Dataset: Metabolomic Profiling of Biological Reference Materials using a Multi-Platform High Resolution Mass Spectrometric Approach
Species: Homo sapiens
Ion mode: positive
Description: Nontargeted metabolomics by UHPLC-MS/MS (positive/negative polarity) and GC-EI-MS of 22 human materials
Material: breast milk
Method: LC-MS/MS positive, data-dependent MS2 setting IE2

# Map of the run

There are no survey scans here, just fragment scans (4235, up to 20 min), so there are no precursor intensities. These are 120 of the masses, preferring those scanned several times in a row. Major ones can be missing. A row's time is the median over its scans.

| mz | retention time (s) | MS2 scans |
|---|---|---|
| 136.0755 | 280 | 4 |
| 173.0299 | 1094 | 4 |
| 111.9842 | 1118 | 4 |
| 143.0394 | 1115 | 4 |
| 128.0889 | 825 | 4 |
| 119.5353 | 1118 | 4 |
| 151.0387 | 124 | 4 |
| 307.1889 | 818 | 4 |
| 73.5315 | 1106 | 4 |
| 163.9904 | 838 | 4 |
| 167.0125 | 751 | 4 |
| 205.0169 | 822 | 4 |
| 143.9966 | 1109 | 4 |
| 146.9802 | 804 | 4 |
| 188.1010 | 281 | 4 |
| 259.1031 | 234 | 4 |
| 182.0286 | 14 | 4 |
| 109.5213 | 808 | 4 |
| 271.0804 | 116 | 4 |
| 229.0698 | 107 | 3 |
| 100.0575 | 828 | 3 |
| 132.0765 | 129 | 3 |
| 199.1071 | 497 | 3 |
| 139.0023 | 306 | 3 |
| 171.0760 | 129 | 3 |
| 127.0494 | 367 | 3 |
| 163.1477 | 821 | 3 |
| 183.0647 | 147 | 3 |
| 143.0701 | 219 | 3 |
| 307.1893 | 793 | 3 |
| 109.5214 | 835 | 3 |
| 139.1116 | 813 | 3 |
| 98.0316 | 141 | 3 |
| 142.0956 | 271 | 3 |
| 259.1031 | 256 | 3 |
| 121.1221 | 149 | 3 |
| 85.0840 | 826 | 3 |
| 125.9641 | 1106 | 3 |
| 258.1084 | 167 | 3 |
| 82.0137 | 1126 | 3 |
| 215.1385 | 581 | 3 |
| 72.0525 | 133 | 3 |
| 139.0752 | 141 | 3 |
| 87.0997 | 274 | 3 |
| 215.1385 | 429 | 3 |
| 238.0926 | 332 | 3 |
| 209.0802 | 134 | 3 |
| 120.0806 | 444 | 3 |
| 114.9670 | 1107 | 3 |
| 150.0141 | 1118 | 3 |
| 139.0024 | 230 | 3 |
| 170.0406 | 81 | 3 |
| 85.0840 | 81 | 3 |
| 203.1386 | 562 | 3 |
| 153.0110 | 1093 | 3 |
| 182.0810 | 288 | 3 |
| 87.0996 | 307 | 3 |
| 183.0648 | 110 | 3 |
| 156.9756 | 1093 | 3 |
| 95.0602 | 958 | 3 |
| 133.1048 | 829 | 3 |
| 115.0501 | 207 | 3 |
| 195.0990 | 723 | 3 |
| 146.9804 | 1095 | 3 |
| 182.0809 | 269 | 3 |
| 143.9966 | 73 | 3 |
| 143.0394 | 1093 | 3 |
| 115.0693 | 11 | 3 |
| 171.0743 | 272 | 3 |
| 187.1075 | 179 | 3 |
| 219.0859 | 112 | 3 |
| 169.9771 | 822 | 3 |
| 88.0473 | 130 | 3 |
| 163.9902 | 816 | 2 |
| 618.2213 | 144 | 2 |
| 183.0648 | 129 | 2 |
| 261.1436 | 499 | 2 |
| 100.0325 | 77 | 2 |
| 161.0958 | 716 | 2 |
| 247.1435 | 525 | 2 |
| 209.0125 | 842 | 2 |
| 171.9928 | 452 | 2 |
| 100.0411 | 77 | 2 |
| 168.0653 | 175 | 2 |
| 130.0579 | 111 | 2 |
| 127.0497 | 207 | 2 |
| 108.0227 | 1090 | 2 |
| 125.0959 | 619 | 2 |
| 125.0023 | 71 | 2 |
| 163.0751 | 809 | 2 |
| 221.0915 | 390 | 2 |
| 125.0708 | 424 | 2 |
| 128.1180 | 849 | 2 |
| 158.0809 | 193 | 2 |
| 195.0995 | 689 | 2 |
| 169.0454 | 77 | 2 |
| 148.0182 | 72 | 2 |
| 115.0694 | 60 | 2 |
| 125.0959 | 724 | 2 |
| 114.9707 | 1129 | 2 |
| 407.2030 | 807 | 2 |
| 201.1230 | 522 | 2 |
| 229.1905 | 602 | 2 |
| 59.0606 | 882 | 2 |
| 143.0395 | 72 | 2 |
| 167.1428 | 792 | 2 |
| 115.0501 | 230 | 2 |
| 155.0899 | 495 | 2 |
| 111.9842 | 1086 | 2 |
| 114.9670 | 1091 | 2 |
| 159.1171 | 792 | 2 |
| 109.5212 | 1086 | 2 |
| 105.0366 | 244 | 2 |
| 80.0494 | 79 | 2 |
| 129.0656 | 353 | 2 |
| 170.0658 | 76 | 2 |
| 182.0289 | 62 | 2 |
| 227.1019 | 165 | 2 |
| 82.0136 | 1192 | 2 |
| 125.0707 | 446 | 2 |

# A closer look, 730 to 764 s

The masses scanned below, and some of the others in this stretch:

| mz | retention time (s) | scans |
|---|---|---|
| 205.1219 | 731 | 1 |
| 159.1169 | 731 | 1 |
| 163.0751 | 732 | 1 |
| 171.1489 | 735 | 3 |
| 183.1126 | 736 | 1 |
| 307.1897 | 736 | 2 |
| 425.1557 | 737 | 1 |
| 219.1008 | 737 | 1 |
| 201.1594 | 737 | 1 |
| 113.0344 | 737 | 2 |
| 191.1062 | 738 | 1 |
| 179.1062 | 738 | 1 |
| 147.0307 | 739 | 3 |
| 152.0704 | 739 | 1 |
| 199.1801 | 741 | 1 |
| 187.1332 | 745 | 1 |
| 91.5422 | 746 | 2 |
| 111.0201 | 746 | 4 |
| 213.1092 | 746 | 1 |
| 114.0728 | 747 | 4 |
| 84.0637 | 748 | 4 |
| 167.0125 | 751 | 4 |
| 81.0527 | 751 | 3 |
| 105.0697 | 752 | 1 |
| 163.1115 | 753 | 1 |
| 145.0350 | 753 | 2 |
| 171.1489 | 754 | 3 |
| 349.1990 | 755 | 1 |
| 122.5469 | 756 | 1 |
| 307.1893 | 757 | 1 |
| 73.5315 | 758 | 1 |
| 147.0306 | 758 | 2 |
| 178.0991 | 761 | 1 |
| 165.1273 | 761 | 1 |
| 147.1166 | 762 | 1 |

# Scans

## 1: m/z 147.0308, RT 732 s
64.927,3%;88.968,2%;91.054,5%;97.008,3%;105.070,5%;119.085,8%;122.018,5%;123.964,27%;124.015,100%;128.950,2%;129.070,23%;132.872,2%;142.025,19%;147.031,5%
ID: Not annotated.

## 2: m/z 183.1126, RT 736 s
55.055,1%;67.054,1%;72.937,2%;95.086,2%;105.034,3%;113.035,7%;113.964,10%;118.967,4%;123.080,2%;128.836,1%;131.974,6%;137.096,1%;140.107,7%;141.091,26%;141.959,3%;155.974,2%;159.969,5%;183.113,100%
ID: Likely formula C9H14N2O2 ([M+H]+, ion C9H15N2O2+). Estimated probability 0.84.
Peak assignments: 55.055 = C4H7+ | 67.054 = C5H7+ | 95.086 = C7H11+ loss of C2H4N2O2 | 105.034 = C7H5O+ | 113.035 = C4H5N2O2+ loss of C5H10 | 123.080 = C8H11O+ loss of CH4N2O | 140.107 = C8H14NO+ loss of HNCO | 141.091 = C8H13O2+ loss of CH2N2 | 183.113 = C9H15N2O2+ precursor
Structure candidates for C9H14N2O2 [M+H]+, most likely first: 16% 2-amino-6-pentyl-1,3-oxazin-4-one, CCCCCc1cc(=O)nc(N)o1 | 84% other

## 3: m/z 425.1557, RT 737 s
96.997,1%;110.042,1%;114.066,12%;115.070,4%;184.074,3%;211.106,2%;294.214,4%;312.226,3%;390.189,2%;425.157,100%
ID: Ion formula probably C22H26NaO7+. Another ion of the same compound would help confirm this.

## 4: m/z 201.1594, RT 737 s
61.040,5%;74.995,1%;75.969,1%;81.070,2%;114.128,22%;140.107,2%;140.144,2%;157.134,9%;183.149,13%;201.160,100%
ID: Likely formula C10H20N2O2 ([M+H]+, ion C10H21N2O2+). Estimated probability 0.96.
Peak assignments: 81.070 = C6H9+ | 114.128 = C7H16N+ loss of C3H5NO2 | 140.107 = C8H14NO+ loss of C2H7NO | 140.144 = C9H18N+ loss of CH3NO2 | 157.134 = C8H17N2O+ loss of C2H4O | 183.149 = C10H19N2O+ loss of H2O | 201.160 = C10H21N2O2+ precursor

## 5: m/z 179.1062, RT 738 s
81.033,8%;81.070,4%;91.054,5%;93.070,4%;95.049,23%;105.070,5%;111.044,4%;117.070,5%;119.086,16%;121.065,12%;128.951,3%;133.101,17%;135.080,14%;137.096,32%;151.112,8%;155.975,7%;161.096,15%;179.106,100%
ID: Composition C11H15O2+; not identified further. Estimated probability 1.00.
Peak assignments: 81.033 = C5H5O+ loss of C6H10O | 81.070 = C6H9+ loss of C5H6O2 | 91.054 = C7H7+ loss of C4H8O2 | 93.070 = C7H9+ loss of C4H6O2 | 95.049 = C6H7O+ loss of C5H8O | 105.070 = C8H9+ loss of C3H6O2 | 111.044 = C6H7O2+ loss of C5H8 | 117.070 = C9H9+ loss of C2H6O2 | 119.086 = C9H11+ loss of C2H4O2 | 121.065 = C8H9O+ loss of C3H6O | 133.101 = C10H13+ loss of CH2O2 | 135.080 = C9H11O+ loss of C2H4O | 137.096 = C9H13O+ loss of C2H2O | 151.112 = C10H15O+ loss of CO | 161.096 = C11H13O+ loss of H2O | 179.106 = C11H15O2+ precursor

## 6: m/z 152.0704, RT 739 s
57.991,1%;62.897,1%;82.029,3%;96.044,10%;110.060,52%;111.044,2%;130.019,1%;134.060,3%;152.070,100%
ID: Composition C8H10NO2+; not identified further. Estimated probability 1.00.
Peak assignments: 82.029 = C4H4NO+ loss of C4H6O | 96.044 = C5H6NO+ loss of C3H4O | 110.060 = C6H8NO+ loss of C2H2O | 134.060 = C8H8NO+ loss of H2O | 152.070 = C8H10NO2+ precursor

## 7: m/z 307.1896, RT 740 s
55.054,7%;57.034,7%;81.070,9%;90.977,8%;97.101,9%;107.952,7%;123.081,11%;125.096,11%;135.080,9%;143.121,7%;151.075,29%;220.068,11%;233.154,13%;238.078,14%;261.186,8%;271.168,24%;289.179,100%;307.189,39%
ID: Composition C18H27O4+; not identified further. Estimated probability 0.98.
Peak assignments: 55.054 = C4H7+ | 57.034 = C3H5O+ | 81.070 = C6H9+ | 97.101 = C7H13+ | 123.081 = C8H11O+ | 125.096 = C8H13O+ | 135.080 = C9H11O+ | 151.075 = C9H11O2+ | 233.154 = C15H21O2+ loss of C3H6O2 | 271.168 = C18H23O2+ loss of 2 H2O | 289.179 = C18H25O3+ loss of H2O | 307.189 = C18H27O4+ precursor

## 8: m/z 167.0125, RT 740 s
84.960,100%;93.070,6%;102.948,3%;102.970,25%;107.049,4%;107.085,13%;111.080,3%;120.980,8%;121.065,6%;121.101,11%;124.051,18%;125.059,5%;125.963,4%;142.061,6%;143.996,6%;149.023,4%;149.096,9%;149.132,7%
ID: Reads as calcium adduct ion (CaC5H7N2O2+). This scan alone may not settle the call. Estimated probability 0.87.

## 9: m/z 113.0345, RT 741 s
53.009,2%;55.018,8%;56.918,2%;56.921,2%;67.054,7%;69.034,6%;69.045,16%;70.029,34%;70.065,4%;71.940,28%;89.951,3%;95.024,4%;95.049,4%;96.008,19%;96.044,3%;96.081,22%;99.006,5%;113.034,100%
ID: Tentatively Uracil, O=c1cc[nH]c(=O)[nH]1 (C4H4N2O2, [M+H]+). Estimated probability 0.63.
Peak assignments: 55.018 = C3H3O+ loss of CH2N2O | 69.045 = C3H5N2+ loss of CO2 | 70.029 = C3H4NO+ loss of HNCO | 95.024 = C4H3N2O+ loss of H2O | 96.008 = C4H2NO2+ loss of NH3 | 113.034 = C4H5N2O2+ precursor
Structure candidates for C4H4N2O2 [M+H]+, most likely first: 63% Uracil, O=c1cc[nH]c(=O)[nH]1 | 37% other

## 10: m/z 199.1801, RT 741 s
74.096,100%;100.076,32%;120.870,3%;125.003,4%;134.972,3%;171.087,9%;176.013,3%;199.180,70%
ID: Likely formula C11H22N2O ([M+H]+, ion C11H23N2O+). Estimated probability 0.98. Class: Organic carbonic acids and derivatives.
Peak assignments: 74.096 = C4H12N+ | 100.076 = C5H10NO+ loss of C6H13N | 199.180 = C11H23N2O+ precursor
Structure candidates for C11H22N2O [M+H]+, most likely first: 20% 3-cyclohexyl-1,1-diethylurea, CCN(CC)C(=O)NC1CCCCC1 | 4% 3-(cyclopentylmethyl)-1,1-diethylurea, CCN(CC)C(=O)NCC1CCCC1 | 76% other

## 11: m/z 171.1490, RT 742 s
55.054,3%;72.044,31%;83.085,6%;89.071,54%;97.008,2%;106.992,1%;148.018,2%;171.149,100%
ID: Likely formula C9H18N2O ([M+H]+, ion C9H19N2O+). Estimated probability 0.90.
Peak assignments: 55.054 = C4H7+ | 72.044 = C3H6NO+ loss of C6H13N | 83.085 = C6H11+ loss of C3H8N2O | 89.071 = C3H9N2O+ loss of C6H10 | 171.149 = C9H19N2O+ precursor
Structure candidates for C9H18N2O [M+H]+, most likely first: 28% 3-Cyclohexyl-1,1-dimethylurea, CN(C)C(=O)NC1CCCCC1 | 72% other

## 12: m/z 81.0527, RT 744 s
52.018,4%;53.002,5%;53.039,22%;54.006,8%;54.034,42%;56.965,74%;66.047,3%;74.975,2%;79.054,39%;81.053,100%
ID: Unassigned.

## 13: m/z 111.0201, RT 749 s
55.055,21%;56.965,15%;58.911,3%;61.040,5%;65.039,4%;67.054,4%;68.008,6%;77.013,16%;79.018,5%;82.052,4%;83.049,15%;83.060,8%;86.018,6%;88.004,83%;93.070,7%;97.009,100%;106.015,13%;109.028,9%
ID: Ion formula probably C4H8KO+. Another ion of the same compound would help confirm this. Much of the strong signal is not assigned to this ion.

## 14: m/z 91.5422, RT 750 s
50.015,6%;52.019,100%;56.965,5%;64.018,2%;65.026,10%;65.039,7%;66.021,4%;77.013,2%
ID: Unknown.

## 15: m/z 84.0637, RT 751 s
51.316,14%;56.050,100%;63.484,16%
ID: Likely formula C4H6N2 ([M+H]+, ion C4H7N2+). What was isolated is the M+1 isotope of that ion. Estimated probability 0.75.

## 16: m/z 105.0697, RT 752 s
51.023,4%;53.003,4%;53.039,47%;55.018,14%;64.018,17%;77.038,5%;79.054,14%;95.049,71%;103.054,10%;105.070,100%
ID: Composition C8H9+; not identified further.

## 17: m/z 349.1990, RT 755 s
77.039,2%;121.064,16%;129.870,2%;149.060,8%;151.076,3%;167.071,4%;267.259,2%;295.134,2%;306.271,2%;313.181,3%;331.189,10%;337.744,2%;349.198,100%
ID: Ion formula probably C18H30NaO5+. This scan alone may not settle the call. Estimated probability 0.70.
Peak assignments: 77.039 = C6H5+ | 121.064 = C8H9O+ | 149.060 = C9H9O2+ | 151.076 = C9H11O2+ | 167.071 = C9H11O3+ | 331.189 = C18H28NaO4+ loss of H2O | 349.198 = C18H30NaO5+ precursor
Structure candidates for C18H30O5 [M+Na]+, most likely first: 18% 2,3-Dinor-PGE1, CCCCCC(O)C=CC1C(O)CC(=O)C1CCCCC(=O)O | 82% other

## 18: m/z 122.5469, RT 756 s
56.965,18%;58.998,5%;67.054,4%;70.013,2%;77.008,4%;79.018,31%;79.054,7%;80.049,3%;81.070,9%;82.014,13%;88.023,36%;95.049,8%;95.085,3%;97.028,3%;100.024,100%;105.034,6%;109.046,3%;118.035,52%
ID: No confident match or formula.

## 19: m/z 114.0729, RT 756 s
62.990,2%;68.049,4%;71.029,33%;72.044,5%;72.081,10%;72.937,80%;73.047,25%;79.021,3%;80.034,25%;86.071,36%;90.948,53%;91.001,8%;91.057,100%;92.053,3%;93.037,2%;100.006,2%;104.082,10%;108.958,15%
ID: No annotation.

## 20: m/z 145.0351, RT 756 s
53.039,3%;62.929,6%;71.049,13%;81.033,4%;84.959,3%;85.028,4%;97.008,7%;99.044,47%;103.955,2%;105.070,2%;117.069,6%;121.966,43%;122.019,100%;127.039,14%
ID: Fragments with one fitting formula: 99.044 C5H7O2+, 71.049 C4H7O+.

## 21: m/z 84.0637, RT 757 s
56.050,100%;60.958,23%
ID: Likely formula C4H6N2 ([M+H]+, ion C4H7N2+). What was isolated is the M+1 isotope of that ion. Estimated probability 0.75.

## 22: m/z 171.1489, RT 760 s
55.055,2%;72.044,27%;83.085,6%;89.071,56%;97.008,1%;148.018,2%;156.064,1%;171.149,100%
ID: Likely formula C9H18N2O ([M+H]+, ion C9H19N2O+). Estimated probability 0.90.
Peak assignments: 55.055 = C4H7+ | 72.044 = C3H6NO+ loss of C6H13N | 83.085 = C6H11+ loss of C3H8N2O | 89.071 = C3H9N2O+ loss of C6H10 | 171.149 = C9H19N2O+ precursor
Structure candidates for C9H18N2O [M+H]+, most likely first: 28% 3-Cyclohexyl-1,1-dimethylurea, CN(C)C(=O)NC1CCCCC1 | 72% other

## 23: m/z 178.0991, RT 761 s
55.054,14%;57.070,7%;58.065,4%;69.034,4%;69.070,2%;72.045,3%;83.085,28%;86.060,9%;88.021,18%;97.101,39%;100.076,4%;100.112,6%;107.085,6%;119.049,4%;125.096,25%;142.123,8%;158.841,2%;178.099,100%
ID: Likely formula C8H16ClNO ([M+H]+, ion C8H17ClNO+). Estimated probability 0.87.
Peak assignments: 55.054 = C4H7+ | 57.070 = C4H9+ | 58.065 = C3H8N+ | 69.034 = C4H5O+ | 69.070 = C5H9+ | 72.045 = C3H6NO+ | 83.085 = C6H11+ loss of C2H6ClNO | 86.060 = C4H8NO+ loss of C4H9Cl | 97.101 = C7H13+ loss of CH4ClNO | 100.076 = C5H10NO+ loss of C3H7Cl | 100.112 = C6H14N+ loss of C2H3ClO | 142.123 = C8H16NO+ loss of HCl | 178.099 = C8H17ClNO+ precursor
Structure candidates for C8H16ClNO [M+H]+, most likely first: 34% 8-chlorooctanamide, NC(=O)CCCCCCCCl | 6% 3-chlorooctanamide, CCCCCC(Cl)CC(N)=O | 60% other

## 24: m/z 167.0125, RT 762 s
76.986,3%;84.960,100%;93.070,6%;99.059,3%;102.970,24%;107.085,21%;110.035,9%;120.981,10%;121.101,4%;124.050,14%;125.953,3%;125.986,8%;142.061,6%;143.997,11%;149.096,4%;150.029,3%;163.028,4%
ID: Reads as inorganic or metal-containing ion. This scan alone may not settle the call. Estimated probability 0.78.

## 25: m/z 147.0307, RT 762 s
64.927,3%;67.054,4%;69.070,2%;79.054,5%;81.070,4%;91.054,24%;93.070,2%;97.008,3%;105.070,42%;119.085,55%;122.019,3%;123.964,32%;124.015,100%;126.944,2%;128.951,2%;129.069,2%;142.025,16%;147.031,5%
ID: Not annotated.

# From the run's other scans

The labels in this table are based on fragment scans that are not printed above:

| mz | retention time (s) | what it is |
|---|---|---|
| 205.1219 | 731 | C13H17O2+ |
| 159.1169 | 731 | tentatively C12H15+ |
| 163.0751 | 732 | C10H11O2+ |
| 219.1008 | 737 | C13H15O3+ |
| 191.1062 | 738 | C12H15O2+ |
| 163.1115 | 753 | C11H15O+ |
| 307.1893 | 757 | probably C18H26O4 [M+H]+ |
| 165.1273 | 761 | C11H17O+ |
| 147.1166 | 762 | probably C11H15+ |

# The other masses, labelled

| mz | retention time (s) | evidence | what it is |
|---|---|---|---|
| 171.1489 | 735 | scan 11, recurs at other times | probably C9H18N2O [M+H]+ (perhaps background, or a peak's tail) |
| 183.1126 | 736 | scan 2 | probably C9H14N2O2 [M+H]+ |
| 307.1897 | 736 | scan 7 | C18H27O4+ |
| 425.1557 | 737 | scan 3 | tentatively C22H26NaO7+ |
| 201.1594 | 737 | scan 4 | probably C10H20N2O2 [M+H]+ |
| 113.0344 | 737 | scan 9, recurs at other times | tentatively Uracil, C4H4N2O2 [M+H]+ (perhaps background, or a peak's tail) |
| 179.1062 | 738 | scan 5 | C11H15O2+ |
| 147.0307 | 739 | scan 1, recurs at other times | not assigned (perhaps background, or a peak's tail) |
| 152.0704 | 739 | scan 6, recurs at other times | C8H10NO2+ (perhaps background, or a peak's tail) |
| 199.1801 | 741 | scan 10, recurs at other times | probably C11H22N2O [M+H]+ (perhaps background, or a peak's tail) |
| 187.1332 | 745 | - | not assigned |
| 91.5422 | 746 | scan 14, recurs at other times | not assigned (perhaps background, or a peak's tail) |
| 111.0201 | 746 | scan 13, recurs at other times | tentatively C4H8KO+ (the spectrum may be mixed) (perhaps background, or a peak's tail) |
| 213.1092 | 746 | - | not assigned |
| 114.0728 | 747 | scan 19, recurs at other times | not assigned (perhaps background, or a peak's tail) |
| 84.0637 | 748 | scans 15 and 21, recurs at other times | perhaps an isotope peak of C4H7N2+ (perhaps background, or a peak's tail) |
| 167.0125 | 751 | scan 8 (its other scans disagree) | probably a calcium adduct ion |
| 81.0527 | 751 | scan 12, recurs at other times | not assigned (perhaps background, or a peak's tail) |
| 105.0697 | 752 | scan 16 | probably C8H9+ |
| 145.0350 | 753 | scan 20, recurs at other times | not assigned (perhaps background, or a peak's tail) |
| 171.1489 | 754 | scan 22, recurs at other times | probably C9H18N2O [M+H]+ (perhaps background, or a peak's tail) |
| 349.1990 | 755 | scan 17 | tentatively C18H30NaO5+ |
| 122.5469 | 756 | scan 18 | not assigned |
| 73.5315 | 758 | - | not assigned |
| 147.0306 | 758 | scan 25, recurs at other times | not assigned (perhaps background, or a peak's tail) |
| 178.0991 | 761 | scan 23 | probably C8H16ClNO [M+H]+ |